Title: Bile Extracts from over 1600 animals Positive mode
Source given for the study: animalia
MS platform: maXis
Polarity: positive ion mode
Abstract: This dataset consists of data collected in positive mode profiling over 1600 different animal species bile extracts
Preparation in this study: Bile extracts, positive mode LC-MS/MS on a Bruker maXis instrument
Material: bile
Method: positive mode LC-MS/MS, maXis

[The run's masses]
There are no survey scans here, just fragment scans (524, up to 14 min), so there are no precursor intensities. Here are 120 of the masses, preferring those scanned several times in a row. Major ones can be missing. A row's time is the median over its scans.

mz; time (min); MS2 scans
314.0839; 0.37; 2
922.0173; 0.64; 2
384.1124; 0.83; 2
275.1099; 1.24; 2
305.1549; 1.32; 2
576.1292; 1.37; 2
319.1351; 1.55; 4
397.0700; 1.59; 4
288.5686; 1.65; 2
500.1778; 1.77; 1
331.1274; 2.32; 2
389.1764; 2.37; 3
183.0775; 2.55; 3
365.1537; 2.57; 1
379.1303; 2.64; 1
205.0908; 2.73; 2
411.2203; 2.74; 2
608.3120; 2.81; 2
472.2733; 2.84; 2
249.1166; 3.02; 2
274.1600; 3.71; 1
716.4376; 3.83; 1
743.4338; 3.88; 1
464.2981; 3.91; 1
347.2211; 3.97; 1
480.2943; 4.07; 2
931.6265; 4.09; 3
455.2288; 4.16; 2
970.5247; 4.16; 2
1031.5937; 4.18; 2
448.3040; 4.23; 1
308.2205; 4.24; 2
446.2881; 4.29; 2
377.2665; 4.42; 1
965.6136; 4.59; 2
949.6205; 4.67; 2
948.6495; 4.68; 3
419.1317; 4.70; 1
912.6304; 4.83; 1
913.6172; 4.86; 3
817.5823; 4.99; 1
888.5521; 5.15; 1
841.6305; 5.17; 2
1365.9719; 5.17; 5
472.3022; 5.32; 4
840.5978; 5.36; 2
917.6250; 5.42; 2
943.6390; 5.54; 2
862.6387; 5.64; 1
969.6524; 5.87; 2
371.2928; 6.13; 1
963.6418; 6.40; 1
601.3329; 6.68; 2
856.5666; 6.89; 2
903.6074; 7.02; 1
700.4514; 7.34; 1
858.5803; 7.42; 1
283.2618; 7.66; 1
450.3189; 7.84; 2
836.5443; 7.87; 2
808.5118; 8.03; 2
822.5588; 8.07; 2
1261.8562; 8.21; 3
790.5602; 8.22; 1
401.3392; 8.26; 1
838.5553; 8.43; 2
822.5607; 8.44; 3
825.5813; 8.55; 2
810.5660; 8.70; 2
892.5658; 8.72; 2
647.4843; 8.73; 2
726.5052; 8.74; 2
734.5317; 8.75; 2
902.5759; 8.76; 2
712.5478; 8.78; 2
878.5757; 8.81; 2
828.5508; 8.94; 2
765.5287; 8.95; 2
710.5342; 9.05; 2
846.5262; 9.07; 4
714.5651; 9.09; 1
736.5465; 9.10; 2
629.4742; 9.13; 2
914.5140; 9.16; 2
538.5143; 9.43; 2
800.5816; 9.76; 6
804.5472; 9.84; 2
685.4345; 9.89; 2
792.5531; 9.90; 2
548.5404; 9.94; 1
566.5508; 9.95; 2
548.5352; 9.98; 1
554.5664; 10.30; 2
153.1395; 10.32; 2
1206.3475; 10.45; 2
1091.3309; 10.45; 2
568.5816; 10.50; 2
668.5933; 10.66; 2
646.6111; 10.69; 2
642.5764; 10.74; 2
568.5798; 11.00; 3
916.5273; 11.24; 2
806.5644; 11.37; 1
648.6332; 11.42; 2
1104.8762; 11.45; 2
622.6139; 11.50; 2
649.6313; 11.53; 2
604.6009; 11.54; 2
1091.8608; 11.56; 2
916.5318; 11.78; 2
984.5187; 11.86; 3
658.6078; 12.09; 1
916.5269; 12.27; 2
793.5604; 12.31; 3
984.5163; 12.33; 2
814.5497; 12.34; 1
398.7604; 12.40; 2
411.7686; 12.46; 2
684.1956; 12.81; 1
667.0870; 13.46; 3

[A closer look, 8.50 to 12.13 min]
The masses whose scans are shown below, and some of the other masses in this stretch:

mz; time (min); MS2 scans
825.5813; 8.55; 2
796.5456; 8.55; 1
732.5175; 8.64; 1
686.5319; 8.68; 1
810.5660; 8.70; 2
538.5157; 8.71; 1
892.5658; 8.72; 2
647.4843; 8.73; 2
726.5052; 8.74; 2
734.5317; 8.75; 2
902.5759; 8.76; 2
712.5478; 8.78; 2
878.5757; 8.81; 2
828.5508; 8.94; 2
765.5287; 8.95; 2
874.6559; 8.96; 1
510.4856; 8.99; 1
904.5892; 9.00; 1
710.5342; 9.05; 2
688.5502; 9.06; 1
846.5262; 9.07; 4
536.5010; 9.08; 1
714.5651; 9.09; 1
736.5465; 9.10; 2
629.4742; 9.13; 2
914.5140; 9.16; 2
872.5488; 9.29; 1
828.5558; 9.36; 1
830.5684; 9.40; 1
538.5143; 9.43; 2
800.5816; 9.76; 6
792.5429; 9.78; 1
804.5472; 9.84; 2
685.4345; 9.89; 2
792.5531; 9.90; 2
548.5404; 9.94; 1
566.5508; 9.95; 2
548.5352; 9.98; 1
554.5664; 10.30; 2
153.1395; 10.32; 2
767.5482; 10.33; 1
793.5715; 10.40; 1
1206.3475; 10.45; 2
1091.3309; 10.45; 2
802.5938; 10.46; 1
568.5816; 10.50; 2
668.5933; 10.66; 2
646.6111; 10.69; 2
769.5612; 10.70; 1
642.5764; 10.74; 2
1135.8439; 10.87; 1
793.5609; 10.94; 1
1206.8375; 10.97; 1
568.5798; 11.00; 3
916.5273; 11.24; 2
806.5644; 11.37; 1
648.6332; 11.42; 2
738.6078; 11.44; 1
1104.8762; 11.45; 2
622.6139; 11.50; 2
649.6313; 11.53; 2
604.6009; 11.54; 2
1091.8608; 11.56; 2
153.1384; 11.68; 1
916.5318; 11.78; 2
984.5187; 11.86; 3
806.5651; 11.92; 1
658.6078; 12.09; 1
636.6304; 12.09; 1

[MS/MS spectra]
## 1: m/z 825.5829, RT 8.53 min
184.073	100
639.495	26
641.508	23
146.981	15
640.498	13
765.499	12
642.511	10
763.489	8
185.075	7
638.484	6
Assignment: Probably PC 38:5;O, C46H82NO9P, as [M+H]+. What was isolated is the M+1 isotope of that ion. Estimated probability 0.71.

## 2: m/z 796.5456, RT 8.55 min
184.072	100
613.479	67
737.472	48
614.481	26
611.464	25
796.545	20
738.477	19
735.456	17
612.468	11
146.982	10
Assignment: Ion formula probably C42H80NNaO9P+. Estimated probability 0.64.
Fragment ions:
  146.982 C2H5NaO4P+
  737.472 C39H71NaO9P+ (loss of C3H9N)
  796.545 precursor

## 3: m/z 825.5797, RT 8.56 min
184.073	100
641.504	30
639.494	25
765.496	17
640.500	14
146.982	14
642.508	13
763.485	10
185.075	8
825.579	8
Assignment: Probably PC 38:5;O, C46H82NO9P, as [M+H]+. What was isolated is the M+1 isotope of that ion. Estimated probability 0.71.

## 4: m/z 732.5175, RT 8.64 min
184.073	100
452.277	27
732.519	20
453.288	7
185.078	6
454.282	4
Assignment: Ion formula probably C39H75NO9P+. Estimated probability 0.85. Class: Glycerophospholipids.
Fragment ions:
  452.277 C21H43NO7P+
  732.519 precursor

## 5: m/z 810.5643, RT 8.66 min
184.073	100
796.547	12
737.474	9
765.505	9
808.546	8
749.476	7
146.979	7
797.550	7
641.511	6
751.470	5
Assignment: Ion formula probably C45H81NO9P+.
Fragment ions:
  737.474 C41H70O9P+ (loss of C4H11N)
  765.505 C43H74O9P+ (loss of C2H7N)
  796.547 C44H79NO9P+ (loss of CH2)

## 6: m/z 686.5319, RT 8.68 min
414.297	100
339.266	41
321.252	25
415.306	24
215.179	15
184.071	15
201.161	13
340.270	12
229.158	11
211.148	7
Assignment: Likely formula C42H71NO6 ([M+H]+, ion C42H72NO6+). Estimated probability 0.89.
Chance of each structure for C42H71NO6 [M+H]+:
  CCCCCCC=CCCCCCCCC(=O)OC1CCC2(C)C(CCC3C2CC(O)C2(C)C(C(C)CCC(=O)NCC(=O)O)CCC32)C1 (48%)
  CCCCCCC=CCCCCCCCC(=O)OC1CCC2(C)C(C1)CC(O)C1C2CCC2(C)C(C(C)CCC(=O)NCC(=O)O)CCC12 (in silico) (4%)
  not listed (48%)
Fragment ions:
  211.148 C16H19+
  215.179 C16H23+
  229.158 C16H21O+
  339.266 C24H35O+
  414.297 C26H40NO3+
  415.306 C23H43O6+

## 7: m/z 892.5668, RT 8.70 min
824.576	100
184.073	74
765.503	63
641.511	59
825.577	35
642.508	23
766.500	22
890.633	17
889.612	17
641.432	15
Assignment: Ion formula probably C47H84NNaO11P+. This ion alone may not settle the call. Estimated probability 0.51.

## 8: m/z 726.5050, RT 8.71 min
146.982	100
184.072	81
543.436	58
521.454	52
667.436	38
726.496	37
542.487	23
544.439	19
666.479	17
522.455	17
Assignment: Likely formula C38H74NO8P ([M+Na]+, ion C38H74NNaO8P+). Estimated probability 0.81. Class: Glycerophospholipids. A better scan would help confirm this.
Fragment ions:
  146.982 C2H5NaO4P+
  666.479 C36H70NNaO6P+ (loss of C2H4O2)
  667.436 C35H65NaO8P+ (loss of C3H9N)
  726.496 precursor

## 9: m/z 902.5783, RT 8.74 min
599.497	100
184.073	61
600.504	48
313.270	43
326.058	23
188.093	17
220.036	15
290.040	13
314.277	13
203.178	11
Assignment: Tentatively CCCCCC=CCC=CCC=CCC=CCCCC(=O)OC(COC(=O)CCCCCCCCCCCCCCC)COP(=O)(O)OCCNCC1(O)OCC(O)C(O)C1O or a related isomer (C47H84NO13P, [M+H]+). Estimated probability 0.55. Class: Glycerophospholipids.
Fragment ions:
  188.093 C8H14NO4+
  203.178 C15H23+
  220.036 C7H11NO5P+
  290.040 C10H13NO7P+

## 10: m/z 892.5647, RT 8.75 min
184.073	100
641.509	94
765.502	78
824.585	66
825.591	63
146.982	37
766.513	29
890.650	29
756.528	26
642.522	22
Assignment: Ion formula probably C47H84NNaO11P+. This ion alone may not settle the call. Estimated probability 0.54.
Fragment ions:
  146.982 C2H5NaO4P+

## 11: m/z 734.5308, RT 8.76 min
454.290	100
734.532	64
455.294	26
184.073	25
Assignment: Tentatively CCCCCC=CCC=CCCCCCCCC(=O)OC1CCC2(C)C(CCC3C2CC(O)C2(C)C(C(C)CCC(=O)NCC(=O)O)CCC32)C1 or a related isomer (C44H73NO6, [M+Na]+). Estimated probability 0.69. Class: Steroids and steroid derivatives.

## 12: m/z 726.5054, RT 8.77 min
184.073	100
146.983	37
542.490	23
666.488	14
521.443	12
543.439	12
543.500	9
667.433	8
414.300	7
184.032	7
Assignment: Ion formula probably C38H74NNaO8P+. Estimated probability 0.83. Class: Glycerophospholipids. A better scan would help confirm this.
Fragment ions:
  146.983 C4H4O4P+
  667.433 C35H65NaO8P+ (loss of C3H9N)

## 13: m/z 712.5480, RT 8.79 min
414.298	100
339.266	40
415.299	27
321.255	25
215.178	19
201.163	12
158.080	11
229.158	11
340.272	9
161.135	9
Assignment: Elutes with scan 11, and the two masses fit one molecule, C44H73NO6, as [M+Na]+ there and [M+H]+ here. Tentatively CCCCCC=CCC=CCCCCCCCC(=O)OC1CCC2(C)C(CCC3C2CC(O)C2(C)C(C(C)CCC(=O)NCC(=O)O)CCC32)C1 or a related isomer (C44H73NO6, [M+H]+). Estimated probability 0.58. Class: Steroids and steroid derivatives.
Fragment ions:
  158.080 C7H12NO3+
  201.163 C15H21+
  215.178 C16H23+
  229.158 C16H21O+
  321.255 C24H33+
  339.266 C24H35O+
  414.298 C26H40NO3+

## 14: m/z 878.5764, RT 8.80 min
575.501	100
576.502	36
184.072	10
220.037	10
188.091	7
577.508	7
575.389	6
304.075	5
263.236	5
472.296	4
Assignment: Tentatively CCCCCC=CCC=CCCCCCCCC(=O)OC(COC(=O)CCCCCCCCCCCCCCC)COP(=O)(O)OCCNCC1(O)OCC(O)C(O)C1O or a related isomer (C45H84NO13P, [M+H]+). Estimated probability 0.58. Class: Glycerophospholipids.
Fragment ions:
  188.091 C8H14NO4+
  220.037 C7H11NO5P+
  263.236 C18H31O+
  575.389 C27H60O10P+
  575.501 C37H67O4+

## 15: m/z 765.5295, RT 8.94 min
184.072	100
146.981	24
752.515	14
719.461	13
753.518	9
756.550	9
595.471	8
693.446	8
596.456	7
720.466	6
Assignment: Ion formula probably C43H75NO8P+. What was isolated is the M+1 isotope of that ion. Estimated probability 0.65.

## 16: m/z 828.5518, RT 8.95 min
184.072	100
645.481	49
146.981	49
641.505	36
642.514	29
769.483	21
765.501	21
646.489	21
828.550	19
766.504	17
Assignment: Ion formula probably C48H79NO8P+. Estimated probability 0.59.
Fragment ions:
  769.483 C45H70O8P+ (loss of C3H9N)
  828.550 precursor

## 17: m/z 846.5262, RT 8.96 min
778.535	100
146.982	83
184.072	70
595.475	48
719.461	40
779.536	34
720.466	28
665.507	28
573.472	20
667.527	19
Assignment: Ion formula probably C45H78NNaO10P+.

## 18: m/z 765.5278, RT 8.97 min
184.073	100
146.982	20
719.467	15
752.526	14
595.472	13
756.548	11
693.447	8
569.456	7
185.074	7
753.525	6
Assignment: Ion formula probably C43H75NO8P+. What was isolated is the M+1 isotope of that ion. Estimated probability 0.72.

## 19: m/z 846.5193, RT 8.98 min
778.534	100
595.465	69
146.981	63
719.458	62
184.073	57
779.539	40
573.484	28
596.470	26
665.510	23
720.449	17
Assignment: Ion formula probably C45H78NNaO10P+. This ion alone may not settle the call. Estimated probability 0.58.
Fragment ions:
  146.981 C2H5NaO4P+

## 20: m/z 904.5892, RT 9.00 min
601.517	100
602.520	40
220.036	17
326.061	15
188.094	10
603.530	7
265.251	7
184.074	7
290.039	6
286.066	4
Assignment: Likely formula C47H86NO13P ([M+H]+, ion C47H87NO13P+). Estimated probability 0.92. Class: Glycerophospholipids.
Chance of each structure for C47H86NO13P [M+H]+:
  CCCCCC=CCC=CCCCCCCCC(=O)OC(COC(=O)CCCCCCCC=CCCCCCCCC)COP(=O)(O)OCCNCC1(O)OCC(O)C(O)C1O (in silico) (10%)
  not listed (90%)
Fragment ions:
  220.036 C7H11NO5P+
  265.251 C18H33O+
  601.517 C39H69O4+

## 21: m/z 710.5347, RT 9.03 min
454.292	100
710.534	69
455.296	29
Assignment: Likely formula C42H73NO6 ([M+Na]+, ion C42H73NNaO6+). Estimated probability 0.87. Class: Steroids and steroid derivatives. A better scan would help confirm this.
Chance of each structure for C42H73NO6 [M+Na]+:
  CCCCCCCCCCCCCCCC(=O)OC1CCC2(C)C(CCC3C2CC(O)C2(C)C(C(C)CCC(=O)NCC(=O)O)CCC32)C1 (29%)
  CCCCCCCCCCCCCCCC(=O)OC1CCC2(C)C(C1)CC(O)C1C2CCC2(C)C(C(C)CCC(=O)NCC(=O)O)CCC12 (in silico) (8%)
  CCCCCCCCCCCCCCCC(=O)OC1CC2CC(O)CCC2(C)C2CCC3(C)C(C(C)CCC(=O)NCC(=O)O)CCC3C12 (in silico) (3%)
  not listed (60%)
Fragment ions:
  454.292 C26H41NNaO4+
  710.534 precursor

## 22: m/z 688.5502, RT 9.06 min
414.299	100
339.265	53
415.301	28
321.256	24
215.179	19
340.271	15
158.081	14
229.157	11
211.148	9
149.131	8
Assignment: Appears at about the same time as scan 21, and together they fit one molecule, C42H73NO6, as [M+Na]+ there and [M+H]+ here. So this ion is probably C42H74NO6+.
Chance of each structure for C42H73NO6 [M+H]+:
  CCCCCCCCCCCCCCCC(=O)OC1CCC2(C)C(CCC3C2CC(O)C2(C)C(C(C)CCC(=O)NCC(=O)O)CCC32)C1 (45%)
  not listed (55%)
Fragment ions:
  149.131 C11H17+
  158.081 C7H12NO3+
  211.148 C16H19+
  215.179 C16H23+
  229.157 C16H21O+
  321.256 C24H33+
  339.265 C24H35O+
  414.299 C26H40NO3+

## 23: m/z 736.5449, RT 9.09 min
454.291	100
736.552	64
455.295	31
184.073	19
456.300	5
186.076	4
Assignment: Likely formula C44H75NO6 ([M+Na]+, ion C44H75NNaO6+). Estimated probability 0.95. Class: Steroids and steroid derivatives.
Chance of each structure for C44H75NO6 [M+Na]+:
  CCCCCCCCC=CCCCCCCCC(=O)OC1CCC2(C)C(CCC3C2CC(O)C2(C)C(C(C)CCC(=O)NCC(=O)O)CCC32)C1 (in silico) (8%)
  CCCCCCCCC=CCCCCCCCC(=O)OC1CC2C(CCC3CC(O)CCC32C)C2CCC(C(C)CCC(=O)NCC(=O)O)C12C (in silico) (5%)
  CCCCCCCCC=CCCCCCCCC(=O)OC1CC2CC(O)CCC2(C)C2CCC3(C)C(C(C)CCC(=O)NCC(=O)O)CCC3C12 (in silico) (3%)
  not listed (84%)

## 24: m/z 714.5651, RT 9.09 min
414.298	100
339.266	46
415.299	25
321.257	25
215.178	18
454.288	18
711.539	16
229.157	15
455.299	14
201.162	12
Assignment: Elutes with scan 23, and together they fit one molecule, C44H75NO6, as [M+Na]+ there and [M+H]+ here. That would make the ion C44H76NO6+.
Chance of each structure for C44H75NO6 [M+H]+:
  CCCCCCCCC=CCCCCCCCC(=O)OC1CCC2(C)C(CCC3C2CC(O)C2(C)C(C(C)CCC(=O)NCC(=O)O)CCC32)C1 (in silico) (14%)
  not listed (86%)
Fragment ions:
  201.162 C15H21+
  215.178 C16H23+
  229.157 C16H21O+
  321.257 C24H33+
  339.266 C24H35O+
  414.298 C26H40NO3+

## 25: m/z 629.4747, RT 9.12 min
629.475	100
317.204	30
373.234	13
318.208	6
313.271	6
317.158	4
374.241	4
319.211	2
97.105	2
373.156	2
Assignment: Ion formula probably C37H66NaO6+. A better scan would help confirm this.

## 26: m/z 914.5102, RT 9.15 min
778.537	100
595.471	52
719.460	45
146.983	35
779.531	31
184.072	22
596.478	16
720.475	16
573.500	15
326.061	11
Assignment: Ion formula probably C50H79KNNaO8P+. This ion alone may not settle the call. Estimated probability 0.70.

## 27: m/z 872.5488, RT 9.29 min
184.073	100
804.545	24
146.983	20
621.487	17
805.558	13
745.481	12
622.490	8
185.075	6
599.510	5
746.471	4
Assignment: A weak lead: PC 40:6, C48H84NO8P, [M+K]+. This ion alone may not settle the call. Estimated probability 0.52.

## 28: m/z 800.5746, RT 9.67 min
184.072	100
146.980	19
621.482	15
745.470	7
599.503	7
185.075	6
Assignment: Likely formula C44H82NO9P ([M+H]+, ion C44H83NO9P+). Estimated probability 0.92.
Fragment ions:
  599.503 C39H67O4+

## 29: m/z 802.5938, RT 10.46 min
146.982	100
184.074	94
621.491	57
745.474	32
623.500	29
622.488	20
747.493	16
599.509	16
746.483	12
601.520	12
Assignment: Composition C44H85NO9P+; not identified further.

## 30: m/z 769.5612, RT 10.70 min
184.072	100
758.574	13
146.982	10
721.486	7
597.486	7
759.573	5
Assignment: Ion formula probably C43H79NO8P+.

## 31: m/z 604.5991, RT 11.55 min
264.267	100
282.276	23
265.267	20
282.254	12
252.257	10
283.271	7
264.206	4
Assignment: ceramide; Cer 18:1;O2/22:0; C40H79NO3; [M+H-H2O]+.
Fragment ions:
  264.267 C18H34N+

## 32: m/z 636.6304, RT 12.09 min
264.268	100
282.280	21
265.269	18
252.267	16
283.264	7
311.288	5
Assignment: [M+H]+ of Cer 18:1;O2/23:0, C41H81NO3 (rule-based lipid annotation).
Fragment ions:
  252.267 C17H34N+
  264.268 C18H34N+
  282.280 C18H36NO+
  283.264 C18H35O2+

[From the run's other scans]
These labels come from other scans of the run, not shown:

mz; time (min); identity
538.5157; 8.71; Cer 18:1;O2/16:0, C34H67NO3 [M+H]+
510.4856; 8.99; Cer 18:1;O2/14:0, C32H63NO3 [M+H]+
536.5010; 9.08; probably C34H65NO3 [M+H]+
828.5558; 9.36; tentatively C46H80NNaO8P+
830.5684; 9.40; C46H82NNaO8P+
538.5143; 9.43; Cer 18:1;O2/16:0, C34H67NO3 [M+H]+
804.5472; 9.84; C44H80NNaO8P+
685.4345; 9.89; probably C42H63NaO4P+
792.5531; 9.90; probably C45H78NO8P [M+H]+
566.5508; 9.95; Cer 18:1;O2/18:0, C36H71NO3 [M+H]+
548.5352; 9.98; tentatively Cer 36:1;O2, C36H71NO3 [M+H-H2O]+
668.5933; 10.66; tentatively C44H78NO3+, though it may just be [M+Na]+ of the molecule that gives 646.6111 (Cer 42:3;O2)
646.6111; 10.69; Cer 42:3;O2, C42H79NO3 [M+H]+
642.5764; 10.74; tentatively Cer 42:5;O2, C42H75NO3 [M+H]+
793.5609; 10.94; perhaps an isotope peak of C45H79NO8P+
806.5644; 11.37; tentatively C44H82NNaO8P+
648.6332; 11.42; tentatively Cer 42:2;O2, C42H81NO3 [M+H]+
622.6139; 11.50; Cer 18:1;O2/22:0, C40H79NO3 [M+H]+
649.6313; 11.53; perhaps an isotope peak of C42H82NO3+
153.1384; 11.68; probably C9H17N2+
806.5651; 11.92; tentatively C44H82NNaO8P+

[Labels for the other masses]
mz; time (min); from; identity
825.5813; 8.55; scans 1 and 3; perhaps an isotope peak of C46H83NO9P+
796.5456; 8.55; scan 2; tentatively C42H80NNaO9P+
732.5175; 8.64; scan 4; tentatively C39H75NO9P+
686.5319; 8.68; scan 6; probably C42H71NO6 [M+H]+
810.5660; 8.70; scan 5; tentatively C45H81NO9P+
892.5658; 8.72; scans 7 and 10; tentatively C47H84NNaO11P+
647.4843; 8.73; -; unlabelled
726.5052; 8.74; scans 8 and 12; probably C38H74NO8P [M+Na]+
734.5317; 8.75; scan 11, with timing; probably [M+Na]+ of the molecule that gives 712.5478 (C44H73NO6)
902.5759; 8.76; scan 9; tentatively CCCCCC=CCC=CCC=CCC=CCCCC(=O)OC(COC(=O)CCCCCCCCCCCCCCC)COP(=O)(O)OCCNCC1(O)OCC(O)C(O)C1O or an isomer, C47H84NO13P [M+H]+
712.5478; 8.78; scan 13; tentatively CCCCCC=CCC=CCCCCCCCC(=O)OC1CCC2(C)C(CCC3C2CC(O)C2(C)C(C(C)CCC(=O)NCC(=O)O)CCC32)C1 or an isomer, C44H73NO6 [M+H]+
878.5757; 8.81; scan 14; tentatively CCCCCC=CCC=CCCCCCCCC(=O)OC(COC(=O)CCCCCCCCCCCCCCC)COP(=O)(O)OCCNCC1(O)OCC(O)C(O)C1O or an isomer, C45H84NO13P [M+H]+
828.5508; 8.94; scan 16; tentatively C48H79NO8P+
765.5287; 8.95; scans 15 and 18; perhaps an isotope peak of C43H75NO8P+
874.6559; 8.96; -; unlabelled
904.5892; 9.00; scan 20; probably C47H86NO13P [M+H]+
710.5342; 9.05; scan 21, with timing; probably [M+Na]+ of the molecule that gives 688.5502 (C42H73NO6)
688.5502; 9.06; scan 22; probably C42H73NO6 [M+H]+
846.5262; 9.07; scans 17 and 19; tentatively C45H78NNaO10P+
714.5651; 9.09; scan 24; probably C44H75NO6 [M+H]+
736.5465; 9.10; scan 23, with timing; probably [M+Na]+ of the molecule that gives 714.5651 (C44H75NO6)
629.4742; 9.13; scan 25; tentatively C37H66NaO6+
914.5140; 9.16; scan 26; tentatively C50H79KNNaO8P+
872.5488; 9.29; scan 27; tentatively PC 40:6, C48H84NO8P [M+K]+
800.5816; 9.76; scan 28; probably C44H82NO9P [M+H]+
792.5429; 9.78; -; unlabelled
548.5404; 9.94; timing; probably [M+H-H2O]+ of the molecule that gives 566.5508 (Cer 18:1;O2/18:0)
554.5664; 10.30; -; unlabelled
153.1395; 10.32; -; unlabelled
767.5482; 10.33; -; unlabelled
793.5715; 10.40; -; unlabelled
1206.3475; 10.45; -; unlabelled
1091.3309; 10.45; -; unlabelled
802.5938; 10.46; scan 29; probably C44H85NO9P+
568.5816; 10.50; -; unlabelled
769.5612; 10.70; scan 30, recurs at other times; perhaps an isotope peak of C43H79NO8P+ (perhaps background, or a peak's tail)
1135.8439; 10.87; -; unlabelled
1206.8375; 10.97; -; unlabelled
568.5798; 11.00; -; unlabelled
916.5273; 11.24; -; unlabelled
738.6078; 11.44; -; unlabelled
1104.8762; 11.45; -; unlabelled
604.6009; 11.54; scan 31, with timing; probably [M+H-H2O]+ of the molecule that gives 622.6139 (Cer 18:1;O2/22:0)
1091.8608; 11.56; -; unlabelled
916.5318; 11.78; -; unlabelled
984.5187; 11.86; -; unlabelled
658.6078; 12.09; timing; probably [M+Na]+ of the molecule that gives 636.6304 (Cer 18:1;O2/23:0)
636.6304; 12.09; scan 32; Cer 18:1;O2/23:0, C41H81NO3 [M+H]+

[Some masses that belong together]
- At 8.78 min, 2 masses probably come from one molecule, tentatively CCCCCC=CCC=CCCCCCCCC(=O)OC1CCC2(C)C(CCC3C2CC(O)C2(C)C(C(C)CCC(=O)NCC(=O)O)CCC32)C1 or an isomer (C44H73NO6): 712.5478 [M+H]+ and 734.5317 [M+Na]+.
- At 9.06 min, 2 masses probably come from one molecule, C42H73NO6: 688.5502 [M+H]+ and 710.5342 [M+Na]+.
- At 9.09 min, 2 masses probably come from one molecule, C44H75NO6: 714.5651 [M+H]+ and 736.5465 [M+Na]+.
- At 9.95 min, 2 masses probably come from one molecule, Cer 18:1;O2/18:0 (C36H71NO3): 566.5508 [M+H]+ and 548.5404 [M+H-H2O]+.
- At 11.50 min, 2 masses probably come from one molecule, Cer 18:1;O2/22:0 (C40H79NO3): 622.6139 [M+H]+ and 604.6009 [M+H-H2O]+.
- At 12.09 min, 2 masses probably come from one molecule, Cer 18:1;O2/23:0 (C41H81NO3): 636.6304 [M+H]+ and 658.6078 [M+Na]+.